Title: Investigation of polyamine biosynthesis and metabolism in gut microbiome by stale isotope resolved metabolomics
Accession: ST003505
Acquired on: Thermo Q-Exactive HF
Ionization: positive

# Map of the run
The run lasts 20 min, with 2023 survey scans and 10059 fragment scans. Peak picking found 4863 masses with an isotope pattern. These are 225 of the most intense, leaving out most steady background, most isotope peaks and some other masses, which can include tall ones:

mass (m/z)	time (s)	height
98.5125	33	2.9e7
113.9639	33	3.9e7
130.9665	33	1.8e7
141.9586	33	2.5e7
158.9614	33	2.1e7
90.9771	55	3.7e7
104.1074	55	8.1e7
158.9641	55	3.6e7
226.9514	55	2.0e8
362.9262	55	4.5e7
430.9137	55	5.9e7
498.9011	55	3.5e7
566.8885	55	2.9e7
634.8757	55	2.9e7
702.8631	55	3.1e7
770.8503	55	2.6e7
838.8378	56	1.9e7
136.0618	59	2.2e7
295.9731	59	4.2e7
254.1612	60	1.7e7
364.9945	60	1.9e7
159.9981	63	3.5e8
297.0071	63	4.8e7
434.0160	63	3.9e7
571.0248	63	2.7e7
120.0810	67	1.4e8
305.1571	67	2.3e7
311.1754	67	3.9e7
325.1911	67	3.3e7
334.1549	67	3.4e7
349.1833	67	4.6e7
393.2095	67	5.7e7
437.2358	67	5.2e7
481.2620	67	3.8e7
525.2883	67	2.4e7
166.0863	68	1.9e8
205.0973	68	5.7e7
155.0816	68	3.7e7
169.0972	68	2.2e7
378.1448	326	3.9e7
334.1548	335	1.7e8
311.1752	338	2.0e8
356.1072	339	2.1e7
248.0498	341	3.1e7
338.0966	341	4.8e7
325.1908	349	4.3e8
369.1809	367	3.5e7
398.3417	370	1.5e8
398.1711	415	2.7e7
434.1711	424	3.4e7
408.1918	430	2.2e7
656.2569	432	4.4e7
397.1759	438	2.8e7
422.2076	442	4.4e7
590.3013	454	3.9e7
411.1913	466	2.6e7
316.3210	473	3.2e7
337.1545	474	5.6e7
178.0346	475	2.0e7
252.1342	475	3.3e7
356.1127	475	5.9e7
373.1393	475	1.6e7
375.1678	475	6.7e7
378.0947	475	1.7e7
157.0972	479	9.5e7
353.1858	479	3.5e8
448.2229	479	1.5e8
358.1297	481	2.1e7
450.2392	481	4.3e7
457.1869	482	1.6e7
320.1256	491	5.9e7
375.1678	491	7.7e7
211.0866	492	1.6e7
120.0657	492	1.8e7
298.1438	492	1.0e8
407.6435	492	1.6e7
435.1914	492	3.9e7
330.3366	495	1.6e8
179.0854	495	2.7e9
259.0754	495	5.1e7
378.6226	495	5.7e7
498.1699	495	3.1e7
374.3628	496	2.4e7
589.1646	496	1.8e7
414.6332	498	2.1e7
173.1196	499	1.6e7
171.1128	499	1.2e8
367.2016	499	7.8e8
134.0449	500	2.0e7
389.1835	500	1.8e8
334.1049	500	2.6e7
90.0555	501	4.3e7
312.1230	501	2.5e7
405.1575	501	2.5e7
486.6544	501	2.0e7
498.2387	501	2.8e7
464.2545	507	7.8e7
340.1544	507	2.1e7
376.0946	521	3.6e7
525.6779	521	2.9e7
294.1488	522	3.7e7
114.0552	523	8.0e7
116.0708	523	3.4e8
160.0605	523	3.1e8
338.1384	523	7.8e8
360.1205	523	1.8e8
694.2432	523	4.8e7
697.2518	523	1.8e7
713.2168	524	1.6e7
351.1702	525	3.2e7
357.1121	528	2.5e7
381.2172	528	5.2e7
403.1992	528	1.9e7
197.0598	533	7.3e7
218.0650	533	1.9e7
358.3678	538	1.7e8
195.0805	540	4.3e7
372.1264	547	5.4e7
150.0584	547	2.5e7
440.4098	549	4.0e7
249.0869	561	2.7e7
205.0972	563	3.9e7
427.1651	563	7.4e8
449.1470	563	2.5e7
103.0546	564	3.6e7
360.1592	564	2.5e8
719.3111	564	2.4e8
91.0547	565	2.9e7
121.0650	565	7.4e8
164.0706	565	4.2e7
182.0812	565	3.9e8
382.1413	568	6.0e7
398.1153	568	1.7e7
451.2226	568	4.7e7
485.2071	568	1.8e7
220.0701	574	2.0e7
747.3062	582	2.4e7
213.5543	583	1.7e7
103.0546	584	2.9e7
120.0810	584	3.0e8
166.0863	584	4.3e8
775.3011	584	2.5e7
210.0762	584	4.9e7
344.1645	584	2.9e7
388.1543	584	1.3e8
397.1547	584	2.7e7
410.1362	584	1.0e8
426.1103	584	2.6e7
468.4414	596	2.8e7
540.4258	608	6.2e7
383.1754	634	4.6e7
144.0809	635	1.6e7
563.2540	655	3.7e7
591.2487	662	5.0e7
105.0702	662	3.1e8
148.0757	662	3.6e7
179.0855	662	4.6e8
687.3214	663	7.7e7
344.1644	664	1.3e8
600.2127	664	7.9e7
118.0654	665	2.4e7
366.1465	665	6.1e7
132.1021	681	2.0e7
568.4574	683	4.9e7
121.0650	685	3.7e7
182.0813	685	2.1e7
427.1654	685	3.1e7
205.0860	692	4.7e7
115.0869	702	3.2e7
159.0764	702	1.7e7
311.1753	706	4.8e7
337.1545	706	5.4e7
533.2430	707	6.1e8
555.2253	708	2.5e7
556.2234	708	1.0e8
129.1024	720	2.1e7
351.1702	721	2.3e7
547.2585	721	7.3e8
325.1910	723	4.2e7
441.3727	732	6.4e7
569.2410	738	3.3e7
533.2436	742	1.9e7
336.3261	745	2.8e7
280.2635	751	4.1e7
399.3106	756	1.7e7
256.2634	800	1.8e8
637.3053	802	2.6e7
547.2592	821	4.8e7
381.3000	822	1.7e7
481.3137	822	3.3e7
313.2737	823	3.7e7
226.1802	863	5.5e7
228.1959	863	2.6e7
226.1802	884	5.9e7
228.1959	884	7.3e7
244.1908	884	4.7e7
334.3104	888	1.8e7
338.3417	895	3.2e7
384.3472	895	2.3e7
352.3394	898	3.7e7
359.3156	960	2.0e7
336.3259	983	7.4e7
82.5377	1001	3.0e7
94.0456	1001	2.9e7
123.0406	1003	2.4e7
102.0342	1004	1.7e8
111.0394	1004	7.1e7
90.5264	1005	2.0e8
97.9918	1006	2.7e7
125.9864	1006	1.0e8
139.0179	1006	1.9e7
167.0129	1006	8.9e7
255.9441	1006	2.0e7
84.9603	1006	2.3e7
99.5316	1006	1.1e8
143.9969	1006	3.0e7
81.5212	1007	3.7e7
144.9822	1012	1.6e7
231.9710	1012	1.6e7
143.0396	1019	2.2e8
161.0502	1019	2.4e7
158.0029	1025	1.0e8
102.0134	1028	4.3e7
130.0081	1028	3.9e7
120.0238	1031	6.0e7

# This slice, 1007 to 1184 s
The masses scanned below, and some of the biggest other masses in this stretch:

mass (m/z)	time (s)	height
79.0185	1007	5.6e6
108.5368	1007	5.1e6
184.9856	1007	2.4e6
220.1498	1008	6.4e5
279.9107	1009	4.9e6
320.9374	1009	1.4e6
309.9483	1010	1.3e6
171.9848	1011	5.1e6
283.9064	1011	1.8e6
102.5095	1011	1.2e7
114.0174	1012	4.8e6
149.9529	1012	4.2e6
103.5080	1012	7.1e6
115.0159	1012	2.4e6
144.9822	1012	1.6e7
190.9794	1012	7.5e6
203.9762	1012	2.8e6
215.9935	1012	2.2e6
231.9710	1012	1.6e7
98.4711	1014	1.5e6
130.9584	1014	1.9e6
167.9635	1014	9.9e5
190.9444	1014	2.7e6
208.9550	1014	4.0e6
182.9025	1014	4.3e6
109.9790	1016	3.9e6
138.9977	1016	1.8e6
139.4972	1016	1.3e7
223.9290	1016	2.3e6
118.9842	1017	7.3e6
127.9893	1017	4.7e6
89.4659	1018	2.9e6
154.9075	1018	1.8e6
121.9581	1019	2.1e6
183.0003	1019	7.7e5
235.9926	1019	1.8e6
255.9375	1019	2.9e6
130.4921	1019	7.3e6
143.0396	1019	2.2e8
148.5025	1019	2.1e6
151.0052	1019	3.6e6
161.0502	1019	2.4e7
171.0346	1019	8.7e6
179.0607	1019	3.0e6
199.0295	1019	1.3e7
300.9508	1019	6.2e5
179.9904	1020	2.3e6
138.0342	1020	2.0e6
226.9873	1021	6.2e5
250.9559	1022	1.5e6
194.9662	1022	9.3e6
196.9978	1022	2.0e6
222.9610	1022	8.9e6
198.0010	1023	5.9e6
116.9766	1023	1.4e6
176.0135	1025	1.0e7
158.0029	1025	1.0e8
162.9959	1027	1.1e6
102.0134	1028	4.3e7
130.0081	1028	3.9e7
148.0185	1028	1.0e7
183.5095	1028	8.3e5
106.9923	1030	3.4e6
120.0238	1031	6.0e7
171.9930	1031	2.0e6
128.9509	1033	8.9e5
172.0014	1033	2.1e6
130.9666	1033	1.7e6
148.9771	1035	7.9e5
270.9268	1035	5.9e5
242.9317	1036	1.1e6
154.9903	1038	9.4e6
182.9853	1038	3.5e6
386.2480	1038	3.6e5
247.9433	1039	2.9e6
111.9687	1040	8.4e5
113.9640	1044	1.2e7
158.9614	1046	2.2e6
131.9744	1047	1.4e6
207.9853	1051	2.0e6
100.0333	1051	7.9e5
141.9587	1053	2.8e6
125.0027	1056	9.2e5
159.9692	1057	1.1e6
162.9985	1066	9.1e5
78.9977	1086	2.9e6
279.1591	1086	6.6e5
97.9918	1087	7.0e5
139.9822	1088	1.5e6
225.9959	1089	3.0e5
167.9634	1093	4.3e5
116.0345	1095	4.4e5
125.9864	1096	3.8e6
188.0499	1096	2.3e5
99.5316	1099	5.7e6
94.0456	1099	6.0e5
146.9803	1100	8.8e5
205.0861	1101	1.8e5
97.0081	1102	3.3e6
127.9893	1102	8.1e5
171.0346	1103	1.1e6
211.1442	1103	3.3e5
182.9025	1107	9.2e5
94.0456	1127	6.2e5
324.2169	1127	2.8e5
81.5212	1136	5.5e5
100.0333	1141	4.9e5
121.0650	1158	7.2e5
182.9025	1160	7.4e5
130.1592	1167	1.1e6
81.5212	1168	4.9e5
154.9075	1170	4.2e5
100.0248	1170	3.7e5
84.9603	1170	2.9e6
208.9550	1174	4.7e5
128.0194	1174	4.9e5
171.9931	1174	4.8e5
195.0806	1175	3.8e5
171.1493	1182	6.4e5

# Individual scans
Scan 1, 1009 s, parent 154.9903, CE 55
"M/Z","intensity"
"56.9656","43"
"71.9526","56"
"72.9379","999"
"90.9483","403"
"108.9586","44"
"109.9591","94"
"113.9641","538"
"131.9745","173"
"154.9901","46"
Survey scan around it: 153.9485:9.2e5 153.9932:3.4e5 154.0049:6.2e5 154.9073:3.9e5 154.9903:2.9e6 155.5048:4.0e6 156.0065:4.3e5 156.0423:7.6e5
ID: Reads as inorganic or metal-containing ion. The spectrum may be mixed.

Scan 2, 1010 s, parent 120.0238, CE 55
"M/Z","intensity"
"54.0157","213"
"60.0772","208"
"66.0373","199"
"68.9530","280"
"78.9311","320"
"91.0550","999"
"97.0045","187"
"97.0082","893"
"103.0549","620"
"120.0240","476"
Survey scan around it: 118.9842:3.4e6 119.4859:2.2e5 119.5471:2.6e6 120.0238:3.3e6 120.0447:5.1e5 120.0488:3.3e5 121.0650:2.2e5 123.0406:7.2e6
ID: No annotation. The spectrum may be mixed.

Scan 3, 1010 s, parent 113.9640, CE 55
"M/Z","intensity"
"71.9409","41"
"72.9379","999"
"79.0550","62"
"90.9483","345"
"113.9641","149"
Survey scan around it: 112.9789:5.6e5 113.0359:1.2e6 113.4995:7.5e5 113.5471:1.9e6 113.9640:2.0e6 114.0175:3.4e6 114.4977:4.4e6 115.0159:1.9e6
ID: Reads as inorganic or metal-containing ion. The spectrum may be mixed.

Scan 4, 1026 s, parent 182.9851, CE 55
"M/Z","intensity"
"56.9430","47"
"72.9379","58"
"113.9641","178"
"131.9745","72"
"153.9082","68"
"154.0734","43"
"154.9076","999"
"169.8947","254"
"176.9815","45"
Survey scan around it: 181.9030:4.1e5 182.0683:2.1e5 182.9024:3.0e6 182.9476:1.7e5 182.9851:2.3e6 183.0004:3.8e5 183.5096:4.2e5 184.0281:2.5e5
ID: Reads as inorganic or metal-containing ion. The spectrum may be mixed.

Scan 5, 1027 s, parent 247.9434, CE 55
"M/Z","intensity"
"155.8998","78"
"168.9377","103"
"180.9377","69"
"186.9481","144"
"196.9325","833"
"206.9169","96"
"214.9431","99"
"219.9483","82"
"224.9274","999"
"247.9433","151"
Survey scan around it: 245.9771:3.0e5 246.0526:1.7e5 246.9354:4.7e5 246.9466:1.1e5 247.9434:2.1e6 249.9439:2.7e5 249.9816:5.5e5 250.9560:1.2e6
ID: Reads as inorganic or metal-containing ion.

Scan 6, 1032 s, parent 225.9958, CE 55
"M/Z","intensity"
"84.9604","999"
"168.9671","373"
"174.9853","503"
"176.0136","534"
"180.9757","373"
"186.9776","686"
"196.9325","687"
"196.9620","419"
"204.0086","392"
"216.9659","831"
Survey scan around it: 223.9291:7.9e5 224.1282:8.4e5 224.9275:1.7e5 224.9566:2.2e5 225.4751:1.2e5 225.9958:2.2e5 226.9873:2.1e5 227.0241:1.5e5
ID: Precursor loses CH3NO to 180.9757.

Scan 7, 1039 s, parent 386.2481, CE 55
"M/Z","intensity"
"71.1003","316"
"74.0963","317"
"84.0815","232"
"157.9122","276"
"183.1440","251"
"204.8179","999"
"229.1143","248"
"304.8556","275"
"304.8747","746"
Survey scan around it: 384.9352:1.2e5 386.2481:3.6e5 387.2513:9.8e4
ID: Small ions: 84.0815 C5H10N+, 74.0963 C4H12N+.

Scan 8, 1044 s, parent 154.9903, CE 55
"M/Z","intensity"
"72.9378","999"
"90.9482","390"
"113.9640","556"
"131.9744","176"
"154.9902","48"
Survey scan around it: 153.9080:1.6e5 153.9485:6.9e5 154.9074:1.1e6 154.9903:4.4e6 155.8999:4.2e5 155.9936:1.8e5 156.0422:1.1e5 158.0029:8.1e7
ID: Reads as inorganic or metal-containing ion.

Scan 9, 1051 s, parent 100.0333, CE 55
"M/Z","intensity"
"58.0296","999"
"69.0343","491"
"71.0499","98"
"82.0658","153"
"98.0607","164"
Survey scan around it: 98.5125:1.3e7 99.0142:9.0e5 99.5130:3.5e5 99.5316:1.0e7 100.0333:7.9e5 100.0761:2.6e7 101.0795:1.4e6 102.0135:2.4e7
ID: Not annotated. The spectrum may be mixed.

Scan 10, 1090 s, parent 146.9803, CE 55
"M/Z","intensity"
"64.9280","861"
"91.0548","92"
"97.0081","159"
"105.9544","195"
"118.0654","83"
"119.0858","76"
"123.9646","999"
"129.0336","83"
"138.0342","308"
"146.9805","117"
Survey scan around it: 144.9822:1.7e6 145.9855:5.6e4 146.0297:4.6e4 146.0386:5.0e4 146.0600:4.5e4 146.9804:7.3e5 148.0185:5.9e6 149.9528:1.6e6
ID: Reads as inorganic or metal-containing ion.

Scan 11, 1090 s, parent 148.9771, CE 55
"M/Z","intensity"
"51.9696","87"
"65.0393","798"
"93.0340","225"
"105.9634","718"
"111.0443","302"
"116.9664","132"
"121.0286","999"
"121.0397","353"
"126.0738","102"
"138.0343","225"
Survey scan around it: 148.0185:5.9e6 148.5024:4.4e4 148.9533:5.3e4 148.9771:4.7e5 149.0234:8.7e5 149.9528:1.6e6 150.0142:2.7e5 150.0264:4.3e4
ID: Not annotated. The spectrum may be mixed.

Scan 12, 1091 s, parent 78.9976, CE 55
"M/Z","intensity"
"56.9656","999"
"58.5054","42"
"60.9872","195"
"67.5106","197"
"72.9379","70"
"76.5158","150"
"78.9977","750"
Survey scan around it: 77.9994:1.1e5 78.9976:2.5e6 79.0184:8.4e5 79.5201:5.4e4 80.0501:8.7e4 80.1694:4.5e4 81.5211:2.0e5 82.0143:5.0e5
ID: Reads as inorganic or metal-containing ion.

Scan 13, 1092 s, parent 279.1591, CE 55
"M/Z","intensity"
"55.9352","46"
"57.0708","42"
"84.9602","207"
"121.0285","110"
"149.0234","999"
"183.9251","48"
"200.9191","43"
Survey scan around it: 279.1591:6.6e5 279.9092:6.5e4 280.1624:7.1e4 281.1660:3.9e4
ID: [M+H]+ of C16H22O4; a weak lead is Dibutyl phthalate, CCCCOC(=O)c1ccccc1C(=O)OCCCC or something close to it. Likely class: Benzene and substituted derivatives.
Annotated peaks: 57.0708 C4H9+ | 121.0285 C7H5O2+ | 149.0234 C8H5O3+
Possible structures for C16H22O4 [M+H]+ (probability): Dibutyl phthalate, CCCCOC(=O)c1ccccc1C(=O)OCCCC 0.39 | Diisobutyl phthalate, CC(C)COC(=O)c1ccccc1C(=O)OCC(C)C 0.10 | 2-Methyl butyl propyl phthalate, CCCOC(=O)c1ccccc1C(=O)OCC(C)CC 0.05 | Octyl hydrogen phthalate, CCCCCCCCOC(=O)c1ccccc1C(=O)O 0.04 | none of these 0.42

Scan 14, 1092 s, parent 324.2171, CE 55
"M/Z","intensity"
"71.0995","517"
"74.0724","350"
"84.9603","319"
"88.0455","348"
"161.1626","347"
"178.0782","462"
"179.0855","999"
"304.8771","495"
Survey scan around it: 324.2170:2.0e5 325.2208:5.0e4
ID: Best ion formula, uncertain: C18H30NO4+. Much of the strong signal is not assigned to this ion.

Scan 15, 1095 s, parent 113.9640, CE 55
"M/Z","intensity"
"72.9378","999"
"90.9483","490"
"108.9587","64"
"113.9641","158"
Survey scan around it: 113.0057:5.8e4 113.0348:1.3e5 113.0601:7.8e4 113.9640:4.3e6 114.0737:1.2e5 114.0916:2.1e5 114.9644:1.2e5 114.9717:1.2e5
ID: Reads as iron adduct ion (FeC2H4NO+).

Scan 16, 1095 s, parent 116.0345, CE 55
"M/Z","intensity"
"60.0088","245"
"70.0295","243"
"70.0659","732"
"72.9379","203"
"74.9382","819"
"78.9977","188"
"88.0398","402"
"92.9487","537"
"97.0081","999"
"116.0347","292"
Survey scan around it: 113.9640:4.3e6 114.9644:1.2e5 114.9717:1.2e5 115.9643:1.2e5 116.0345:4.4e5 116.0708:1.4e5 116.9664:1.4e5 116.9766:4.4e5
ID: Best ion formula, uncertain: C4H6NO3+. This spectrum alone may not be enough to confirm it. Much of the strong signal is not assigned to this ion. The spectrum may be mixed.

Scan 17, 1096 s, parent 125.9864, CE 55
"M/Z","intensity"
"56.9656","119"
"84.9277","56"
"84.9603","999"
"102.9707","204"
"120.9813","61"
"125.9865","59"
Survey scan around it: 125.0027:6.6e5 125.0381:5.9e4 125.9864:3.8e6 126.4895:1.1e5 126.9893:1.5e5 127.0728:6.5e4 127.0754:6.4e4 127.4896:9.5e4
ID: Reads as calcium adduct ion (CaC3H4NO2+).

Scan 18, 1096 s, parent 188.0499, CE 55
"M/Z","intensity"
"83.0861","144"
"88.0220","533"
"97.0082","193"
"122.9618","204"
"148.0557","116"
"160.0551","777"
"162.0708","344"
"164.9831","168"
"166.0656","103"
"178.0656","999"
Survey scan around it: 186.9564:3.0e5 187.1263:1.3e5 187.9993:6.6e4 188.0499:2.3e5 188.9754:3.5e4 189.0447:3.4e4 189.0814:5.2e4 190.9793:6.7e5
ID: Precursor loses CO to 160.0551.

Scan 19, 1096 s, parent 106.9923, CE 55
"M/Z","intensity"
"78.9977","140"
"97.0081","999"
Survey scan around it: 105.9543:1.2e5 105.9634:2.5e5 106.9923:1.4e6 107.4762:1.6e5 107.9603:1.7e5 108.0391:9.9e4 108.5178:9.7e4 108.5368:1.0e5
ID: Reads as aluminium adduct ion (AlCH4O4+).

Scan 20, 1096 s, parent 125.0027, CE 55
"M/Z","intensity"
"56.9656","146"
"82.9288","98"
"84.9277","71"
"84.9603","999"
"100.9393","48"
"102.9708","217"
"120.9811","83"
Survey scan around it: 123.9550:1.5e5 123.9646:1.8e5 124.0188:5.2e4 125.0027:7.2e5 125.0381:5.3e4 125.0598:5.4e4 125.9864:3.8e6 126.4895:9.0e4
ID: Reads as inorganic or metal-containing ion.

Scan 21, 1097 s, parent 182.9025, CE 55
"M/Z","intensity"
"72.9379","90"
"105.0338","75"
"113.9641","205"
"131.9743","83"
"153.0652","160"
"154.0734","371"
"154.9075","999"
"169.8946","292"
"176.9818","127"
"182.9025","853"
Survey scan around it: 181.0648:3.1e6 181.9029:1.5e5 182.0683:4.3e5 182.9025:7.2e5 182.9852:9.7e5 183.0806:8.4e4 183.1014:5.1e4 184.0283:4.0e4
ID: Reads as inorganic or metal-containing ion. The spectrum may be mixed.

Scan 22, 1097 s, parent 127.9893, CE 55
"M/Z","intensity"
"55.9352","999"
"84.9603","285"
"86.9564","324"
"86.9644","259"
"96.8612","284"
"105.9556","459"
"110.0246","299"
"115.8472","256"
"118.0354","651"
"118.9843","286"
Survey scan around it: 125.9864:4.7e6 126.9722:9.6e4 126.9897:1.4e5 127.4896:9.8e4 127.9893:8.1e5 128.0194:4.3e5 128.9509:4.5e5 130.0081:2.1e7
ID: Reads as inorganic or metal-containing ion.

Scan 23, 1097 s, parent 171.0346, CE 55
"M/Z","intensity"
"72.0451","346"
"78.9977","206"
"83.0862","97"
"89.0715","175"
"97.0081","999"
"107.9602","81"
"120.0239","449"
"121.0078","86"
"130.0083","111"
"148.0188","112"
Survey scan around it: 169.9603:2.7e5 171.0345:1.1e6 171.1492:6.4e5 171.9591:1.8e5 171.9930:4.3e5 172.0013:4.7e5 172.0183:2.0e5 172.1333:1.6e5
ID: No annotation.

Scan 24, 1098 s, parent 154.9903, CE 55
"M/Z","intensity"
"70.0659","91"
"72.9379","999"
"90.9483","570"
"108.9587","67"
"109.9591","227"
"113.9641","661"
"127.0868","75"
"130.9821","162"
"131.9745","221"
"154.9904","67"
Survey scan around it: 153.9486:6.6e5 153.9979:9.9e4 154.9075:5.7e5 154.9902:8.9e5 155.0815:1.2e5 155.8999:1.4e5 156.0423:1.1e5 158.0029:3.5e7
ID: Reads as inorganic or metal-containing ion.

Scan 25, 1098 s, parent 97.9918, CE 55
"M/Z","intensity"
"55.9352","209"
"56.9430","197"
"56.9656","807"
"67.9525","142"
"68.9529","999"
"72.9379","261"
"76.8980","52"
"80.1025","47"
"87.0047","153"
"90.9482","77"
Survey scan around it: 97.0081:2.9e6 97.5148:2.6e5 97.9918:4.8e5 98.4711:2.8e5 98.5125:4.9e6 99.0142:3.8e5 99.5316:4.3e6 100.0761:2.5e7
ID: Reads as inorganic or metal-containing ion. The spectrum may be mixed.

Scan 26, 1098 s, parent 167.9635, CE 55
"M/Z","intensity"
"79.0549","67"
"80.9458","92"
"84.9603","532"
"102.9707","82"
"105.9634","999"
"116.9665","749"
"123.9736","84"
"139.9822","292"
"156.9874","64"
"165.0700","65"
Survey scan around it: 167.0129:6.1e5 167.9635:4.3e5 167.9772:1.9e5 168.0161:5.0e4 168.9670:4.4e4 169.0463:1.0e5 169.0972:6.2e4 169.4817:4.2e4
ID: Reads as inorganic or metal-containing ion.

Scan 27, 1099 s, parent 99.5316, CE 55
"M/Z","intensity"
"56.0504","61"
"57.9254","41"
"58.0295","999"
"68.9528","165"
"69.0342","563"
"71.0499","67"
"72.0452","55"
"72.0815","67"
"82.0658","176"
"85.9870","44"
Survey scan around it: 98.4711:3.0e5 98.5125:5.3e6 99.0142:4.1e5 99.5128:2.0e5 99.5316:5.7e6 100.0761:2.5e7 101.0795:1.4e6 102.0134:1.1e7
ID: No confident match or formula. The spectrum may be mixed.

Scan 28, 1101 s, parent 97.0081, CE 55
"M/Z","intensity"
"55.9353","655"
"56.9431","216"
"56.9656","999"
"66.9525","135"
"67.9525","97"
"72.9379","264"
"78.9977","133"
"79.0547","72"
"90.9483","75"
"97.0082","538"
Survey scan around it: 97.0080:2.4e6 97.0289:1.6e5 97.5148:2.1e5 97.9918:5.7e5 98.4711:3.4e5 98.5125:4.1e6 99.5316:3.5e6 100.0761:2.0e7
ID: Reads as inorganic or metal-containing ion.

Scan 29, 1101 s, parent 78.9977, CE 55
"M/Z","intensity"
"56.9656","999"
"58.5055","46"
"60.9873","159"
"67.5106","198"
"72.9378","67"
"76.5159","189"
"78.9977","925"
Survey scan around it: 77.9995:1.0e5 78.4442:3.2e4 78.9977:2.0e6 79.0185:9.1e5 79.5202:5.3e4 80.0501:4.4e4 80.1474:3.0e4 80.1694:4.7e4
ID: Reads as inorganic or metal-containing ion.

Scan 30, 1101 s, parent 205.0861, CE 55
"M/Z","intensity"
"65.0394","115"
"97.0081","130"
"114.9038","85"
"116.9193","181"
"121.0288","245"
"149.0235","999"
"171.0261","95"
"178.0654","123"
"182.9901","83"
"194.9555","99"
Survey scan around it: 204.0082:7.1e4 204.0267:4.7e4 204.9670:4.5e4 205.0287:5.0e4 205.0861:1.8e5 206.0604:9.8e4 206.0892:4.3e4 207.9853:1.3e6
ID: Ion formula C12H13O3+; adduct and structure open.
Annotated peaks: 65.0394 C5H5+ | 121.0288 C7H5O2+ loss of C5H8O | 149.0235 C8H5O3+ loss of C4H8

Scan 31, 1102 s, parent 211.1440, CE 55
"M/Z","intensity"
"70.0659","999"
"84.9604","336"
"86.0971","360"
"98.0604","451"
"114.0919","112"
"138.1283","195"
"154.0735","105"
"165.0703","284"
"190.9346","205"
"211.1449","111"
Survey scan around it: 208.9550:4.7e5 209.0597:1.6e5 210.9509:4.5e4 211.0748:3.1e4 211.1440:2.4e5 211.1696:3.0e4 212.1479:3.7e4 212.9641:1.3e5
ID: Likely Cyclo(proline-leucine), CC(C)CC1NC(=O)C2CCCN2C1=O or a close isomer (C11H18N2O2, [M+H]+). Likely class: Carboxylic acids and derivatives.
Annotated peaks: 70.0659 C4H8N+ | 86.0971 C5H12N+ | 98.0604 C5H8NO+ | 114.0919 C6H12NO+ loss of C5H7NO | 138.1283 C9H16N+ loss of C2H3NO2 | 154.0735 C7H10N2O2+• | 211.1449 C11H19N2O2+ (precursor)
Possible structures for C11H18N2O2 [M+H]+ (probability): Cyclo(proline-leucine), CC(C)CC1NC(=O)C2CCCN2C1=O 0.47 | none of these 0.53

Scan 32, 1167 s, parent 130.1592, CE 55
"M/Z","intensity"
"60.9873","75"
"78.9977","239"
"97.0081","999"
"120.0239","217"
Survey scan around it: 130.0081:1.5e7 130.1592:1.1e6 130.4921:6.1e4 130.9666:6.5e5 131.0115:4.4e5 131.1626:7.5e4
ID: Best ion formula, uncertain: C8H20N+. Much of the strong signal is not assigned to this ion. The spectrum may be mixed.

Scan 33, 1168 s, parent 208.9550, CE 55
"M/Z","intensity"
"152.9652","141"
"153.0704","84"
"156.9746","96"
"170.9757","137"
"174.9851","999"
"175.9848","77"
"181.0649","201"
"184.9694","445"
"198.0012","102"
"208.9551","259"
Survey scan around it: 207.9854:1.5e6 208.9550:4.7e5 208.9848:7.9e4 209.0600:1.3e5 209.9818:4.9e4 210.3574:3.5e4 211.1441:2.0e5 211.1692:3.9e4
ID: Reads as inorganic or metal-containing ion.

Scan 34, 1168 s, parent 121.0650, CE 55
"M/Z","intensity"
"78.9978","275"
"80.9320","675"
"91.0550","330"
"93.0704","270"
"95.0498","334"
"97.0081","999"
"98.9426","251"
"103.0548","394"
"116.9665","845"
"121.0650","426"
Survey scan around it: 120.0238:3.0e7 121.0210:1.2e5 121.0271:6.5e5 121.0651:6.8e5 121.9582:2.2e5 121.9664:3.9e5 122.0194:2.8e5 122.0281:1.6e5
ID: Ion formula C8H9O+; adduct and structure open. Much of the strong signal is not assigned to this ion. The spectrum may be mixed.

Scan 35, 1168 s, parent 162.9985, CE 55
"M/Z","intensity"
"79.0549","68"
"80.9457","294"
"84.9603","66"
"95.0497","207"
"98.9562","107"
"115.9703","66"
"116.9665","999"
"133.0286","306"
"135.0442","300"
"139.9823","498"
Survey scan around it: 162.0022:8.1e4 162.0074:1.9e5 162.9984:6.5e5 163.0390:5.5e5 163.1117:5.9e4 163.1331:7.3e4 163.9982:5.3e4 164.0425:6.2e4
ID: No confident match or formula. The spectrum may be mixed.

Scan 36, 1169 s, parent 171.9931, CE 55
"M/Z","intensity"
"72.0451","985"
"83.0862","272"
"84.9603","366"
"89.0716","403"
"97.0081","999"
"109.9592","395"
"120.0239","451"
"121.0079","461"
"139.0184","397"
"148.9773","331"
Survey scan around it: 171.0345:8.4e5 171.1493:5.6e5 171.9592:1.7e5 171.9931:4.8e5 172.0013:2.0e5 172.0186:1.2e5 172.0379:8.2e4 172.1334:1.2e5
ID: Unknown. The spectrum may be mixed.

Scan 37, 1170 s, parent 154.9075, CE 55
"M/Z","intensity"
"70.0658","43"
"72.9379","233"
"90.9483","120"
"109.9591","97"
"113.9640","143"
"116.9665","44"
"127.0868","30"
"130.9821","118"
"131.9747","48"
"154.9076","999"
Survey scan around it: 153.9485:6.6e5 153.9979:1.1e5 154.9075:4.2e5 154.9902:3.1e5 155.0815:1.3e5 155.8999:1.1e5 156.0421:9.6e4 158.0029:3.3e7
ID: Reads as inorganic or metal-containing ion. The spectrum may be mixed.

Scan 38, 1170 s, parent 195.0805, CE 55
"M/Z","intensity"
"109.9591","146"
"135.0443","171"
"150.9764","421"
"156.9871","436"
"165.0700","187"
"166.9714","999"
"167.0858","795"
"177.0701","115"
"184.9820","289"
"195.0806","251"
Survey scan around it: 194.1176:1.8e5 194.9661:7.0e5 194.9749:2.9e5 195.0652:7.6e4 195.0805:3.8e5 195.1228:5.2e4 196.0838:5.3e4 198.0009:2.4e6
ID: Ion formula C14H11O+; adduct and structure open. Much of the strong signal is not assigned to this ion. The spectrum may be mixed.

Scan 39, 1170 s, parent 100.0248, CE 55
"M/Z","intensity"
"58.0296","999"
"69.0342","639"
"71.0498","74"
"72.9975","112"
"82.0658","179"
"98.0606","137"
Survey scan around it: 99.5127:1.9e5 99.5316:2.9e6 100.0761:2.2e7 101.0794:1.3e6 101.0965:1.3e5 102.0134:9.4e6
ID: No annotation. The spectrum may be mixed.

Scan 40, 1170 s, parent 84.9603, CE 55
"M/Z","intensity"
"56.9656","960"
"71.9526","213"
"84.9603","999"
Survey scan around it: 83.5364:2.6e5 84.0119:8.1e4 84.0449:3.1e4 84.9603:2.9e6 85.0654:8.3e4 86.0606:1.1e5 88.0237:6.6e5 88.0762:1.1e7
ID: Reads as inorganic or metal-containing ion. A better scan would help confirm this.

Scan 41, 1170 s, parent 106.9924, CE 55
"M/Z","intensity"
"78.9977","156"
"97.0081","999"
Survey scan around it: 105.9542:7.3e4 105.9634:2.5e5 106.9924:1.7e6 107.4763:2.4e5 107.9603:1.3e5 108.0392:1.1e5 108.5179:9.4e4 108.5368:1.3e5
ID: Reads as aluminium adduct ion (AlCH4O4+).

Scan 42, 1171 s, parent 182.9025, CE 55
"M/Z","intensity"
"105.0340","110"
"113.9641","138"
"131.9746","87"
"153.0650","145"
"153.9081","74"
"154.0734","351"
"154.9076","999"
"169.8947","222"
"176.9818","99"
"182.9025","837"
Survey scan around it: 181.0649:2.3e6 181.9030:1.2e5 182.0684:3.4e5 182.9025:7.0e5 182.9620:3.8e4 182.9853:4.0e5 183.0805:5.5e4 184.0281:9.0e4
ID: Reads as inorganic or metal-containing ion.

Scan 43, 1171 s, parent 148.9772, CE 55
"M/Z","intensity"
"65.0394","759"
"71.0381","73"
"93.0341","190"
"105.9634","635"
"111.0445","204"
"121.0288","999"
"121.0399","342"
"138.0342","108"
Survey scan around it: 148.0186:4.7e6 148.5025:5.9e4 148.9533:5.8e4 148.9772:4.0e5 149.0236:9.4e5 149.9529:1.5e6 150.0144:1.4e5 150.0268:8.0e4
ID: Unknown. The spectrum may be mixed.

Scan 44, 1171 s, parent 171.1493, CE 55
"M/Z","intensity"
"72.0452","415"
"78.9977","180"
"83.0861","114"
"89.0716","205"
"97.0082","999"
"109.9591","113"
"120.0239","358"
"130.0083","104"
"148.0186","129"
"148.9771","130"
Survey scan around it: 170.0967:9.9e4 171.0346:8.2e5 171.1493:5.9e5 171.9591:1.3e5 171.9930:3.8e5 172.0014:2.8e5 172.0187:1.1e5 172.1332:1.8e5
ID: Ion C9H19N2O+, likely [M+H]+ of C9H18N2O; structure open. Much of the strong signal is not assigned to this ion. The spectrum may be mixed.

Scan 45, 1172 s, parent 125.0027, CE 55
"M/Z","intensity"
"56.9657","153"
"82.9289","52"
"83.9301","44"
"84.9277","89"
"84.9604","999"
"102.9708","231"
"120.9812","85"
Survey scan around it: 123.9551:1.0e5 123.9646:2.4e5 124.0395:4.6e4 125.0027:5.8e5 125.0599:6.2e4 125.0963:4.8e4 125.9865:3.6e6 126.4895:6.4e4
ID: Reads as inorganic or metal-containing ion.

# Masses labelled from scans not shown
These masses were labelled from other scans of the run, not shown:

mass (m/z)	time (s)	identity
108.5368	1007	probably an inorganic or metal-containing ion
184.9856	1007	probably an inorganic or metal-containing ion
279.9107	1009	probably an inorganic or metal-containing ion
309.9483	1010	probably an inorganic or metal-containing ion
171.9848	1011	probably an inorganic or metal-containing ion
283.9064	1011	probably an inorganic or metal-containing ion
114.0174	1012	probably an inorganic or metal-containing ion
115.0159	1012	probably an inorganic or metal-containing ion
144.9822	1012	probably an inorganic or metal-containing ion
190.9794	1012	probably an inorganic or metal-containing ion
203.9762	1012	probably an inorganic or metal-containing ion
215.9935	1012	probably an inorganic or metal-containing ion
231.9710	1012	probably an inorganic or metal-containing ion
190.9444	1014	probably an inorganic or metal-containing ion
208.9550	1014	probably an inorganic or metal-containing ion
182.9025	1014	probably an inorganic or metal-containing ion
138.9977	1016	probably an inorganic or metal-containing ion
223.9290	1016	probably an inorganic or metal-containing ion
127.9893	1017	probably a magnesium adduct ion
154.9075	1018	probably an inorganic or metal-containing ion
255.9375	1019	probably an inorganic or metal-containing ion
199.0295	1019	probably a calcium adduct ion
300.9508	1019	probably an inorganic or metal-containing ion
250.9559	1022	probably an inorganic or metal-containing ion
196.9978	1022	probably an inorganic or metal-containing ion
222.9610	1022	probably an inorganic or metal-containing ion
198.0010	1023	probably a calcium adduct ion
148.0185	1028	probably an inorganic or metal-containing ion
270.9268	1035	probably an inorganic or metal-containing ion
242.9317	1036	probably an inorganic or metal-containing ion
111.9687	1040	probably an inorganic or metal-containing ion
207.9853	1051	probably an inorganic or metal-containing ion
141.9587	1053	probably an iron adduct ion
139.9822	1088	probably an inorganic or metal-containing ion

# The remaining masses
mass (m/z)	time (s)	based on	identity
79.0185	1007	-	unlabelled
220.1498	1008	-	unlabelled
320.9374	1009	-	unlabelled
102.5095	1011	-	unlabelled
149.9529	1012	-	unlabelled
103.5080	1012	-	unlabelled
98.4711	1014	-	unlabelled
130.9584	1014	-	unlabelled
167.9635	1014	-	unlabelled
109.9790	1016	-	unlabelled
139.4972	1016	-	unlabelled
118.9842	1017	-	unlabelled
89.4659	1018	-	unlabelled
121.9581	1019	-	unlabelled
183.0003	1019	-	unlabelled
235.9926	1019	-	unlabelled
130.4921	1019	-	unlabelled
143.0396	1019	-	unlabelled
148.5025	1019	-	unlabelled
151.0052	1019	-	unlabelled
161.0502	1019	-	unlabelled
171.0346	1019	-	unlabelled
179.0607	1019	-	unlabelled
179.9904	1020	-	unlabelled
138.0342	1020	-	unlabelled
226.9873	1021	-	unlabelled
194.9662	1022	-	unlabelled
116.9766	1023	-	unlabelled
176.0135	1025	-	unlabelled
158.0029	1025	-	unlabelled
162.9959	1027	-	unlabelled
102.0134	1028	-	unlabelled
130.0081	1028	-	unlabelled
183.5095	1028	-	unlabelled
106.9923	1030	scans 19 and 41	probably an aluminium adduct ion
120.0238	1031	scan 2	unlabelled
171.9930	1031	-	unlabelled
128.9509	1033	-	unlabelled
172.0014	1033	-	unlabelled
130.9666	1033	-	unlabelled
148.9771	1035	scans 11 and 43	unlabelled
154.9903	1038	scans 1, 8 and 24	probably an inorganic or metal-containing ion
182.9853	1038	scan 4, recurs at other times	probably an inorganic or metal-containing ion (perhaps background, or a peak's tail)
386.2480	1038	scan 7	unlabelled
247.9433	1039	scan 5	probably an inorganic or metal-containing ion
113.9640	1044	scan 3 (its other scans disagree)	probably an inorganic or metal-containing ion
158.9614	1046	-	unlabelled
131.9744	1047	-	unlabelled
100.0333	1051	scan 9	unlabelled
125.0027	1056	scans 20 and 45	probably an inorganic or metal-containing ion
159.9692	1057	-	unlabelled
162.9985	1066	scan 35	unlabelled
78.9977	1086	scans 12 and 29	probably an inorganic or metal-containing ion
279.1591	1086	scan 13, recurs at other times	tentatively Dibutyl phthalate or an isomer, C16H22O4 [M+H]+, usually a lab contaminant (perhaps background, or a peak's tail)
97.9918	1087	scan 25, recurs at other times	probably an inorganic or metal-containing ion (perhaps background, or a peak's tail)
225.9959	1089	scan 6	unlabelled
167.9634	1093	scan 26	probably an inorganic or metal-containing ion
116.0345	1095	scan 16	tentatively C4H6NO3+ (the spectrum may be mixed)
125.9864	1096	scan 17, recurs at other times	probably a calcium adduct ion (perhaps background, or a peak's tail)
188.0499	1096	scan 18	unlabelled
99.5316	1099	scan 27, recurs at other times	unlabelled (perhaps background, or a peak's tail)
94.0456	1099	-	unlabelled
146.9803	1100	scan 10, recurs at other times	probably an inorganic or metal-containing ion (perhaps background, or a peak's tail)
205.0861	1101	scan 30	C12H13O3+
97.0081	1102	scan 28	probably an inorganic or metal-containing ion
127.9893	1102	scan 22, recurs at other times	probably an inorganic or metal-containing ion (perhaps background, or a peak's tail)
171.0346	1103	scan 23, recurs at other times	unlabelled (perhaps background, or a peak's tail)
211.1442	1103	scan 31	likely Cyclo(proline-leucine) or an isomer, C11H18N2O2 [M+H]+
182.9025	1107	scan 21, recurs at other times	probably an inorganic or metal-containing ion (perhaps background, or a peak's tail)
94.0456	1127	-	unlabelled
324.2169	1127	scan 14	tentatively C18H30NO4+ (the spectrum may be mixed)
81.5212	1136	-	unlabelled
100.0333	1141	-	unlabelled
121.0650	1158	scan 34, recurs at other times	probably C8H9O+ (the spectrum may be mixed) (perhaps background, or a peak's tail)
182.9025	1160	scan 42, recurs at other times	probably an inorganic or metal-containing ion (perhaps background, or a peak's tail)
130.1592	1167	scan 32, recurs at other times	tentatively C8H20N+ (the spectrum may be mixed) (perhaps background, or a peak's tail)
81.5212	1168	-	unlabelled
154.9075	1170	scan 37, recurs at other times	probably an inorganic or metal-containing ion (perhaps background, or a peak's tail)
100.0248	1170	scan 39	unlabelled
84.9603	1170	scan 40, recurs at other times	probably an inorganic or metal-containing ion (perhaps background, or a peak's tail)
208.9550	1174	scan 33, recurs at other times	probably an inorganic or metal-containing ion (perhaps background, or a peak's tail)
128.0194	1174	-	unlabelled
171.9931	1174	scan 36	unlabelled
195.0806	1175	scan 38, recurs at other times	probably C14H11O+ (the spectrum may be mixed) (perhaps background, or a peak's tail)
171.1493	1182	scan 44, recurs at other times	probably C9H18N2O [M+H]+ (the spectrum may be mixed) (perhaps background, or a peak's tail)